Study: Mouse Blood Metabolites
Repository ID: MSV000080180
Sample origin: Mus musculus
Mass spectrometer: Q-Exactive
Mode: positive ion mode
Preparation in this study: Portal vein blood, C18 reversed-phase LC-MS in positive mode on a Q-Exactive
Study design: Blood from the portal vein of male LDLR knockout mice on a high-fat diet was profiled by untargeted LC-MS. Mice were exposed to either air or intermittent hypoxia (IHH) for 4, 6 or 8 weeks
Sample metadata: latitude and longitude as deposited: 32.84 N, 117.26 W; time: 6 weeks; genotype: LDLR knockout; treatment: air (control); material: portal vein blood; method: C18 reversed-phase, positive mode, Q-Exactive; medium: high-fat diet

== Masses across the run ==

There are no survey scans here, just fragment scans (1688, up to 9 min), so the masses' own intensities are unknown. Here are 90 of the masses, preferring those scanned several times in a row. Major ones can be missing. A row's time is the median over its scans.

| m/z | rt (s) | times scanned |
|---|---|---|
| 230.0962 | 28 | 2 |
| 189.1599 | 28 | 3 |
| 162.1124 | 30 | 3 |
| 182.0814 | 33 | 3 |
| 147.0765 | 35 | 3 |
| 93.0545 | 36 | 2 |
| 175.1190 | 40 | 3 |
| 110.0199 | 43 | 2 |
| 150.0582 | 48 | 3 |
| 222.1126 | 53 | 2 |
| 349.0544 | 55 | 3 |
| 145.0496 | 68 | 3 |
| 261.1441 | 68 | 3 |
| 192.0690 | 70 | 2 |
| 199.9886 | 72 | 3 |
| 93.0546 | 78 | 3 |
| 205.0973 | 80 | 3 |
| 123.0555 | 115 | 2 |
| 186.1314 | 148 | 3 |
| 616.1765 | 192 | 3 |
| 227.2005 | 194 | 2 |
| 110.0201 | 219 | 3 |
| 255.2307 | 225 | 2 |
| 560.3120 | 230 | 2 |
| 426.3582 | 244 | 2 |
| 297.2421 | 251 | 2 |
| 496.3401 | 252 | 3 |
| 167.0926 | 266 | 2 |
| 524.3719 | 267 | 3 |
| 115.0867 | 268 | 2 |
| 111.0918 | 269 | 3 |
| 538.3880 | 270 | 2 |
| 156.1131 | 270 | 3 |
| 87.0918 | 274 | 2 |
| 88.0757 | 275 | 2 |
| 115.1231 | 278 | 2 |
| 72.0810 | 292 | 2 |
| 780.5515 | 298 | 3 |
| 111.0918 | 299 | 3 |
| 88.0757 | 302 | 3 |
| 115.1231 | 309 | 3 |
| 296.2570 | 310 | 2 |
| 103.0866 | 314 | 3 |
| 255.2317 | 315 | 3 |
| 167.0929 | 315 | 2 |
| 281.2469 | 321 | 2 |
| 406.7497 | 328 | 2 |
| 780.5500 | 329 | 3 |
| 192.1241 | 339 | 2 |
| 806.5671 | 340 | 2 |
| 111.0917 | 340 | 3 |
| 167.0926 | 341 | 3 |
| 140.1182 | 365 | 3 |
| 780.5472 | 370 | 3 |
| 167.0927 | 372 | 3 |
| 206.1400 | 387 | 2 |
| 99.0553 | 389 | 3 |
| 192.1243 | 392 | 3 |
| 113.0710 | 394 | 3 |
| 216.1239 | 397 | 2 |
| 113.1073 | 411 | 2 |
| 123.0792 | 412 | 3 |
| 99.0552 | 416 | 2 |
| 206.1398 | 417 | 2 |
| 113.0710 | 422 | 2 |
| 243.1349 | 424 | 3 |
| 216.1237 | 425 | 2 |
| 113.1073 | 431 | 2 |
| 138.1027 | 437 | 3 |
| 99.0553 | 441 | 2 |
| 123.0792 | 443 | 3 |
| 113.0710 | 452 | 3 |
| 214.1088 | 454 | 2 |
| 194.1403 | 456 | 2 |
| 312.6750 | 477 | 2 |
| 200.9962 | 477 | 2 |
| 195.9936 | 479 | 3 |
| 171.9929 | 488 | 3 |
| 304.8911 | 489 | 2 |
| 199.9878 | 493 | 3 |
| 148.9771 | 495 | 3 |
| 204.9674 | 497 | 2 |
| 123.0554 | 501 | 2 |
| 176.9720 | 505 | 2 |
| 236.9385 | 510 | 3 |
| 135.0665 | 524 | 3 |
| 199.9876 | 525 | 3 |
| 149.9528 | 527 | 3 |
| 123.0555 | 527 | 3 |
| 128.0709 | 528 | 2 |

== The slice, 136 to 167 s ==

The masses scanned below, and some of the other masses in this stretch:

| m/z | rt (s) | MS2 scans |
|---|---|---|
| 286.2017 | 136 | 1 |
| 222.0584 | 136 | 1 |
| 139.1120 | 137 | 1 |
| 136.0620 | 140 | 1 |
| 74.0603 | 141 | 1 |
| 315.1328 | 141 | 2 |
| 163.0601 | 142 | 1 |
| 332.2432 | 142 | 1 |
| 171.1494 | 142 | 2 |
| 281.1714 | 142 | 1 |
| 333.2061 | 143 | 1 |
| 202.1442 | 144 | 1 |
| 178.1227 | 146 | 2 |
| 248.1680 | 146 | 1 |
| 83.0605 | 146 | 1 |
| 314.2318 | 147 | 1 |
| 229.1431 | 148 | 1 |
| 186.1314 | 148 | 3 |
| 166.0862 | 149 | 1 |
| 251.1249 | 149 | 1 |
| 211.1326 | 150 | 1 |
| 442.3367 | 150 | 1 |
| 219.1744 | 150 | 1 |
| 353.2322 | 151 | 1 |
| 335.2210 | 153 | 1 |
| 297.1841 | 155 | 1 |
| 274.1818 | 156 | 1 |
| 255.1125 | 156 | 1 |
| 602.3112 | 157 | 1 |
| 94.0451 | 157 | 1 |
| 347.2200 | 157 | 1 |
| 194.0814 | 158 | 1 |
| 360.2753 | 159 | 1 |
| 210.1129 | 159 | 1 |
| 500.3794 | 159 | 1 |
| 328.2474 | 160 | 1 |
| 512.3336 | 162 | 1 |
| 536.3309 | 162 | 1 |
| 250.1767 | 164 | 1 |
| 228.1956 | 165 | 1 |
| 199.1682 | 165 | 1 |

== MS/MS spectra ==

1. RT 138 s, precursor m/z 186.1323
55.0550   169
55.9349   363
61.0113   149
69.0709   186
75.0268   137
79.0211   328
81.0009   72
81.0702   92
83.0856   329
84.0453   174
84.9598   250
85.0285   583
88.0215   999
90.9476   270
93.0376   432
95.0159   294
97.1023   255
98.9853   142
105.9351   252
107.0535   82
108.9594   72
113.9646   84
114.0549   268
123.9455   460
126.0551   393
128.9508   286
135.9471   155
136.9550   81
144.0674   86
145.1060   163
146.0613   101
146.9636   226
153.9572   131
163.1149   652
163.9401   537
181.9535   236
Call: Ion formula probably C10H20NS+. Some main peaks are unassigned, so the spectrum may be mixed.

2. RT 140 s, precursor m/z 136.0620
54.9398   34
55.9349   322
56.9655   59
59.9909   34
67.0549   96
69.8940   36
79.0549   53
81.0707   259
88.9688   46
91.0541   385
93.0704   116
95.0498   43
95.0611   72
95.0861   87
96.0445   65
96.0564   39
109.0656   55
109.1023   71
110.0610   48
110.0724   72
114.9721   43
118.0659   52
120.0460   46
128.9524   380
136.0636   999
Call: Ion formula probably C5H6N5+. This scan alone may not settle the call.

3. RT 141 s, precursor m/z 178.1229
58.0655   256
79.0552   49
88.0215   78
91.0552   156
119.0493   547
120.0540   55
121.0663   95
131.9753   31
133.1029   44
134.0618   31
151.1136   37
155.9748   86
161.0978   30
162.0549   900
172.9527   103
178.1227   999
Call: Ion formula probably C11H16NO+.

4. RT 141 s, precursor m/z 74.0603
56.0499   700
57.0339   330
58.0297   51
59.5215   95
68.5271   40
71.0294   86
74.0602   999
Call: Ion C3H8NO+, likely [M+H]+ of C3H7NO; structure open.
Structure candidates for C3H7NO [M+H]+, most likely first: 0.39 Aminoacetone, CC(=O)CN | 0.04 Propanamide, CCC(N)=O | 0.03 3-Aminopropanal, NCCC=O | 0.54 other
Annotated peaks: 74.0602 C3H8NO+ (precursor) | 58.0297 C2H4NO+ (CH4 lost) | 57.0339 C3H5O+ (NH3 lost) | 56.0499 C3H6N+ (H2O lost)

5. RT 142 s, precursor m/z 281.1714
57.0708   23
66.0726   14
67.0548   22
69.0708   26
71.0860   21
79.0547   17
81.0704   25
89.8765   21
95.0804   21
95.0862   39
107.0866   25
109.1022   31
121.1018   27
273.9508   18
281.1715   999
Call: Ion formula probably C14H26NaO4+. This spectrum alone may not be enough to confirm it.
Annotated peaks: 281.1715 C14H26NaO4+ (precursor) | 121.1018 C9H13+ | 109.1022 C8H13+ | 95.0862 C7H11+ | 81.0704 C6H9+ | 79.0547 C6H7+ | 71.0860 C5H11+ | 69.0708 C5H9+ | 67.0548 C5H7+ | 57.0708 C4H9+

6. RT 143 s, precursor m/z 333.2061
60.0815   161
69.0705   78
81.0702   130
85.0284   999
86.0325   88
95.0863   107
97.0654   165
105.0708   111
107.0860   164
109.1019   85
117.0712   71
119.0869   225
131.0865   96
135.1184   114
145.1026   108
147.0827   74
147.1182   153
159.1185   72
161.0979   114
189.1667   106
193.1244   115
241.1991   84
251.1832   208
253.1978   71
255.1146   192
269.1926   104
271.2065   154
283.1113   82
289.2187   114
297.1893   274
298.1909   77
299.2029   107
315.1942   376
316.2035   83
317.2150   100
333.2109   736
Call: Small ions: 131.0865 C10H11+, 109.1019 C8H13+, 107.0860 C8H11+, 105.0708 C8H9+, 97.0654 C6H9O+, 95.0863 C7H11+, 85.0284 C4H5O2+, 81.0702 C6H9+, 69.0705 C5H9+, 60.0815 C3H10N+. Often a marker: 85.0284 (the acylcarnitine marker); isomers are possible.

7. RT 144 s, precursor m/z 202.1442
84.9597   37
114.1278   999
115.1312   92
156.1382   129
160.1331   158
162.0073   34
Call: Likely N-Acetylaminooctanoic acid, CCCCCCC(NC(C)=O)C(=O)O (C10H19NO3, [M+H]+). Class: Carboxylic acids and derivatives.
Structure candidates for C10H19NO3 [M+H]+, most likely first: 0.73 N-Acetylaminooctanoic acid, CCCCCCC(NC(C)=O)C(=O)O | 0.27 other
Annotated peaks: 160.1331 C8H18NO2+ (C2H2O lost) | 156.1382 C9H18NO+ (CH2O2 lost) | 114.1278 C7H16N+ (C3H4O3 lost)

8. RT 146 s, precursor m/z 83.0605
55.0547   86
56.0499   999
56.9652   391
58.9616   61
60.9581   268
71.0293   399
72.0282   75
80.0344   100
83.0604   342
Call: Composition C4H7N2+; not identified further. This scan alone may not settle the call.

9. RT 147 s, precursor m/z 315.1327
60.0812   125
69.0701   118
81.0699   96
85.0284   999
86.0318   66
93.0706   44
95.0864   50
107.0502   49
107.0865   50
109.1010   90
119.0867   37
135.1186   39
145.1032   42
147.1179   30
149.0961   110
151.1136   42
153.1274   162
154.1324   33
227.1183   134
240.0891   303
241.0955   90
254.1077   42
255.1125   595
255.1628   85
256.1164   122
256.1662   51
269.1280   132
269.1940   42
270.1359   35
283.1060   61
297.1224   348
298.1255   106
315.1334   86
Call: Tentatively C=CC1=C(C)C(=O)NC1=Cc1[nH]c(C=O)c(CCC(=O)O)c1C or a related isomer (C17H18N2O4, [M+H]+). This scan alone may not settle the call.
Annotated peaks: 315.1334 C17H19N2O4+ (precursor) | 297.1224 C17H17N2O3+ (H2O lost) | 269.1280 C16H17N2O2+ (CH2O2 lost) | 255.1125 C15H15N2O2+ (C2H4O2 lost) | 240.0891 C14H12N2O2+• | 227.1183 C14H15N2O+ (C3H4O3 lost) | 149.0961 C10H13O+ | 109.1010 C8H13+ | 107.0865 C8H11+ | 107.0502 C7H7O+ | 95.0864 C7H11+ | 93.0706 C7H9+ | 85.0284 C4H5O2+ | 81.0699 C6H9+ | 69.0701 C5H9+ | 60.0812 C3H10N+

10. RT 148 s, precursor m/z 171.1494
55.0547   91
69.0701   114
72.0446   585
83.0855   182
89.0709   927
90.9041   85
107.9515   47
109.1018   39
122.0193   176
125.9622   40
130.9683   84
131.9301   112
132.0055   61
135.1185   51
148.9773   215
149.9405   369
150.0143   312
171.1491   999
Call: [M+H]+ of C9H18N2O; best candidate, uncertain: 3-Cyclohexyl-1,1-dimethylurea, CN(C)C(=O)NC1CCCCC1.
Structure candidates for C9H18N2O [M+H]+, most likely first: 0.61 3-Cyclohexyl-1,1-dimethylurea, CN(C)C(=O)NC1CCCCC1 | 0.39 other
Annotated peaks: 171.1491 C9H19N2O+ (precursor) | 109.1018 C8H13+ (CH6N2O lost) | 89.0709 C3H9N2O+ (C6H10 lost) | 83.0855 C6H11+ (C3H8N2O lost) | 72.0446 C3H6NO+ (C6H13N lost) | 69.0701 C5H9+ | 55.0547 C4H7+

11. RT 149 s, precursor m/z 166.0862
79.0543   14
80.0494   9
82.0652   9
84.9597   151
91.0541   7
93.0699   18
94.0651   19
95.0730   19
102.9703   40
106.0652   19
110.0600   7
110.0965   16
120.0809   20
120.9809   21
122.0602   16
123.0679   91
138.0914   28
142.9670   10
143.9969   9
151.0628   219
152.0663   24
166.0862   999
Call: Ion C9H12NO2+, likely [M+H]+ of C9H11NO2; structure open.
Annotated peaks: 166.0862 C9H12NO2+ (precursor) | 151.0628 C8H9NO2+• | 138.0914 C8H12NO+ (CO lost) | 123.0679 C7H9NO+• | 122.0602 C7H8NO+ (C2H4O lost) | 120.0809 C8H10N+ (CH2O2 lost) | 110.0965 C7H12N+ (C2O2 lost) | 106.0652 C7H8N+ (C2H4O2 lost) | 94.0651 C6H8N+ (C3H4O2 lost) | 93.0699 C7H9+ (C2H3NO2 lost) | 82.0652 C5H8N+ (C4H4O2 lost) | 80.0494 C5H6N+ (C4H6O2 lost) | 79.0543 C6H7+ (C3H5NO2 lost)

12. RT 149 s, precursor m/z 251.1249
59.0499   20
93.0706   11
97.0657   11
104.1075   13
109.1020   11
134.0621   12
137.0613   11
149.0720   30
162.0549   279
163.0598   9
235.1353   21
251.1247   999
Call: Composition C12H20NaO4+; not identified further. Another ion of the same compound would help confirm this.

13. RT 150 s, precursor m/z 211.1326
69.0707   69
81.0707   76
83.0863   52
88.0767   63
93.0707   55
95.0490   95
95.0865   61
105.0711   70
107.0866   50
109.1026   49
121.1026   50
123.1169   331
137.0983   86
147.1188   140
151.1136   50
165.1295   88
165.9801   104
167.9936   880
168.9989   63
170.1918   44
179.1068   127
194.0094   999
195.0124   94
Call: Ion formula probably C12H19O3+. Some main peaks are unassigned, so the spectrum may be mixed.

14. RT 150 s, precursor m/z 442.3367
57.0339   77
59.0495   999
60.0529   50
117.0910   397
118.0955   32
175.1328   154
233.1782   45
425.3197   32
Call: Likely PPG (7), CC(O)COC(C)COC(C)COC(C)COC(C)COC(C)COC(C)CO (C21H44O8, [M+NH4]+). Class: Organooxygen compounds.
Structure candidates for C21H44O8 [M+NH4]+, most likely first: 0.86 PPG (7), CC(O)COC(C)COC(C)COC(C)COC(C)COC(C)COC(C)CO | 0.03 CC(O)COCC(C)OCC(C)OCC(C)OCC(C)OCC(C)OCC(C)O | 0.11 other
Annotated peaks: 175.1328 C9H19O3+ | 117.0910 C6H13O2+ | 59.0495 C3H7O+ | 57.0339 C3H5O+

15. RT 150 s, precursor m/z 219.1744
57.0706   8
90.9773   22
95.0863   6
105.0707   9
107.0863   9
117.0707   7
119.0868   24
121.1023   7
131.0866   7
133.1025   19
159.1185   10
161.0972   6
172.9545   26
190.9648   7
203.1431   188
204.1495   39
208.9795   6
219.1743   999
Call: Composition C15H23O+; not identified further. This scan alone may not settle the call.
Structure candidates for C15H22O [M+H]+, most likely first: 0.17 3,5-Di-tert-butylbenzaldehyde, CC(C)(C)c1cc(C=O)cc(C(C)(C)C)c1 | 0.83 other
Annotated peaks: 219.1743 C15H23O+ (precursor) | 203.1431 C14H19O+ (CH4 lost) | 107.0863 C8H11+ | 105.0707 C8H9+ | 57.0706 C4H9+

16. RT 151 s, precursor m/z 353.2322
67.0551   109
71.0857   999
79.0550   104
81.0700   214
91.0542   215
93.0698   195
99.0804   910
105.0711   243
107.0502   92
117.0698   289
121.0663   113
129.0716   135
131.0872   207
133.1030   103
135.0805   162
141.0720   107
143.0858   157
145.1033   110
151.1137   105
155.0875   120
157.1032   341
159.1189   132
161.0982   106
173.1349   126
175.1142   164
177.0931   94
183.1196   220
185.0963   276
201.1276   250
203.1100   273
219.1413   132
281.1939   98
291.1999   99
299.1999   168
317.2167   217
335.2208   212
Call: Ion C20H33O5+, likely [M+H]+ of C20H32O5; structure open.
Annotated peaks: 335.2208 C20H31O4+ (H2O lost) | 299.1999 C20H27O2+ (3 H2O lost) | 185.0963 C13H13O+ | 143.0858 C11H11+ | 135.0805 C9H11O+ | 117.0698 C9H9+ | 99.0804 C6H11O+ | 93.0698 C7H9+ | 91.0542 C7H7+ | 81.0700 C6H9+ | 79.0550 C6H7+ | 71.0857 C5H11+ | 67.0551 C5H7+

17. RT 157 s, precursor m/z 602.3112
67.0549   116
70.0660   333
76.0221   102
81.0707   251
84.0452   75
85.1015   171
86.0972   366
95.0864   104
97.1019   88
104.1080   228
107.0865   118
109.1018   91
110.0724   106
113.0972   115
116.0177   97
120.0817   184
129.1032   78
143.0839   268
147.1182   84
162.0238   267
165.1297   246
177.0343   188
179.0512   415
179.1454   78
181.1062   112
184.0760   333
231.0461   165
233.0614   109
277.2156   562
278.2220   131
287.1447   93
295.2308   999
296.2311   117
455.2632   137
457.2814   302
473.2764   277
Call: Small ions: 129.1032 C6H13N2O+, 120.0817 C8H10N+, 109.1018 C8H13+, 107.0865 C8H11+, 97.1019 C7H13+, 95.0864 C7H11+, 86.0972 C5H12N+, 85.1015 C6H13+, 84.0452 C4H6NO+, 81.0707 C6H9+, 70.0660 C4H8N+, 67.0549 C5H7+. Often a marker: 120.0817 (phenylalanine immonium), 70.0660 (proline immonium); isomers are possible. Candidate ion formulas, none certain: C31H49NNaO7S+, score 0.12.

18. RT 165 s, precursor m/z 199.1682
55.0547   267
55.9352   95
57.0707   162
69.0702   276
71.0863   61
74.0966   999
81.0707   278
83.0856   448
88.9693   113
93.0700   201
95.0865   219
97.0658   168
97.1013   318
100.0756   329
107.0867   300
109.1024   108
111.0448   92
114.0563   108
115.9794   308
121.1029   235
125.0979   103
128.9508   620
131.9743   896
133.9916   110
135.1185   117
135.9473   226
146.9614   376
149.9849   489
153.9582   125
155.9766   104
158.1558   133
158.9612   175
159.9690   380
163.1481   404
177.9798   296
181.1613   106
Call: Ion formula probably C12H23O2+. This spectrum alone may not be enough to confirm it. Some main peaks are unassigned, so the spectrum may be mixed.

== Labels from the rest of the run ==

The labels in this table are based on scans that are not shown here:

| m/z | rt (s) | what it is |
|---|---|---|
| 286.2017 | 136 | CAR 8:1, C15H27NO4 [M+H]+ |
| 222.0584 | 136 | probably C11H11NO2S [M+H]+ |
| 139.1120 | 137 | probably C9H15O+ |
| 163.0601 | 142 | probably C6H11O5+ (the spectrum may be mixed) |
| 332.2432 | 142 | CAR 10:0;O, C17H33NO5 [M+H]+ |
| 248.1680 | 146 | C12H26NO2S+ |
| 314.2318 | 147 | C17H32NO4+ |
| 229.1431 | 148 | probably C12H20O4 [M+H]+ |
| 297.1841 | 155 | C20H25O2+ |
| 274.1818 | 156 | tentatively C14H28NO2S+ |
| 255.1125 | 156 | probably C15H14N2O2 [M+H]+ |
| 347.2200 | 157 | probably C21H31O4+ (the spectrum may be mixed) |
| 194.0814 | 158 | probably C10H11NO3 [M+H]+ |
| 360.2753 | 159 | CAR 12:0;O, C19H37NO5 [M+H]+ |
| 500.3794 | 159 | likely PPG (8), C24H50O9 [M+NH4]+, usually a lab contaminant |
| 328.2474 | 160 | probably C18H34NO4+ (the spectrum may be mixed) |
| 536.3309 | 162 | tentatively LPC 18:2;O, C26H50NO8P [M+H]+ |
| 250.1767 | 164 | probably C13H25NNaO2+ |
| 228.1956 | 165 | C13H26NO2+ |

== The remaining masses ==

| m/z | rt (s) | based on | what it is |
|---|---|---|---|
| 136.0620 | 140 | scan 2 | tentatively C5H6N5+ |
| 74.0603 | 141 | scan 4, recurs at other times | probably C3H7NO [M+H]+ (perhaps background, or a peak's tail) |
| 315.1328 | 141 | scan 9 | tentatively C=CC1=C(C)C(=O)NC1=Cc1[nH]c(C=O)c(CCC(=O)O)c1C or an isomer, C17H18N2O4 [M+H]+ |
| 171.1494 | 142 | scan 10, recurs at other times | tentatively 3-Cyclohexyl-1,1-dimethylurea, C9H18N2O [M+H]+ (perhaps background, or a peak's tail) |
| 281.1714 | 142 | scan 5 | tentatively C14H26NaO4+ |
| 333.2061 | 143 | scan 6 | unlabelled |
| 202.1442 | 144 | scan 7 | likely N-Acetylaminooctanoic acid, C10H19NO3 [M+H]+ |
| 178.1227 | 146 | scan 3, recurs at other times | tentatively C11H16NO+ (perhaps background, or a peak's tail) |
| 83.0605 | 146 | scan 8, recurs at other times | probably C4H7N2+ (perhaps background, or a peak's tail) |
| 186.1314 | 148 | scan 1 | tentatively C10H20NS+ (the spectrum may be mixed) |
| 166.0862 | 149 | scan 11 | probably C9H11NO2 [M+H]+ |
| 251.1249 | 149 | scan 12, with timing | probably [M+Na]+ of the molecule that gives 229.1431 (C12H20O4) |
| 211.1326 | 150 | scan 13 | tentatively C12H19O3+ (the spectrum may be mixed) |
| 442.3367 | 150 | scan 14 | likely PPG (7), C21H44O8 [M+NH4]+, usually a lab contaminant |
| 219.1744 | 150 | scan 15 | probably C15H23O+ |
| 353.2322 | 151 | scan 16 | probably C20H32O5 [M+H]+ |
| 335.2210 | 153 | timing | probably [M+H-H2O]+ of the molecule that gives 353.2322 (C20H32O5) |
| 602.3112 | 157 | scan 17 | unlabelled |
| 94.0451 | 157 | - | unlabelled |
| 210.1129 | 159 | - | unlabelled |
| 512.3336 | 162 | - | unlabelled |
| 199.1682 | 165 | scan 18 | tentatively C12H23O2+ (the spectrum may be mixed) |

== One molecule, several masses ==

- At 148 s, 2 masses probably come from one molecule, C12H20O4: 229.1431 [M+H]+ and 251.1249 [M+Na]+.
- At 151 s, 2 masses probably come from one molecule, C20H32O5: 353.2322 [M+H]+ and 335.2210 [M+H-H2O]+.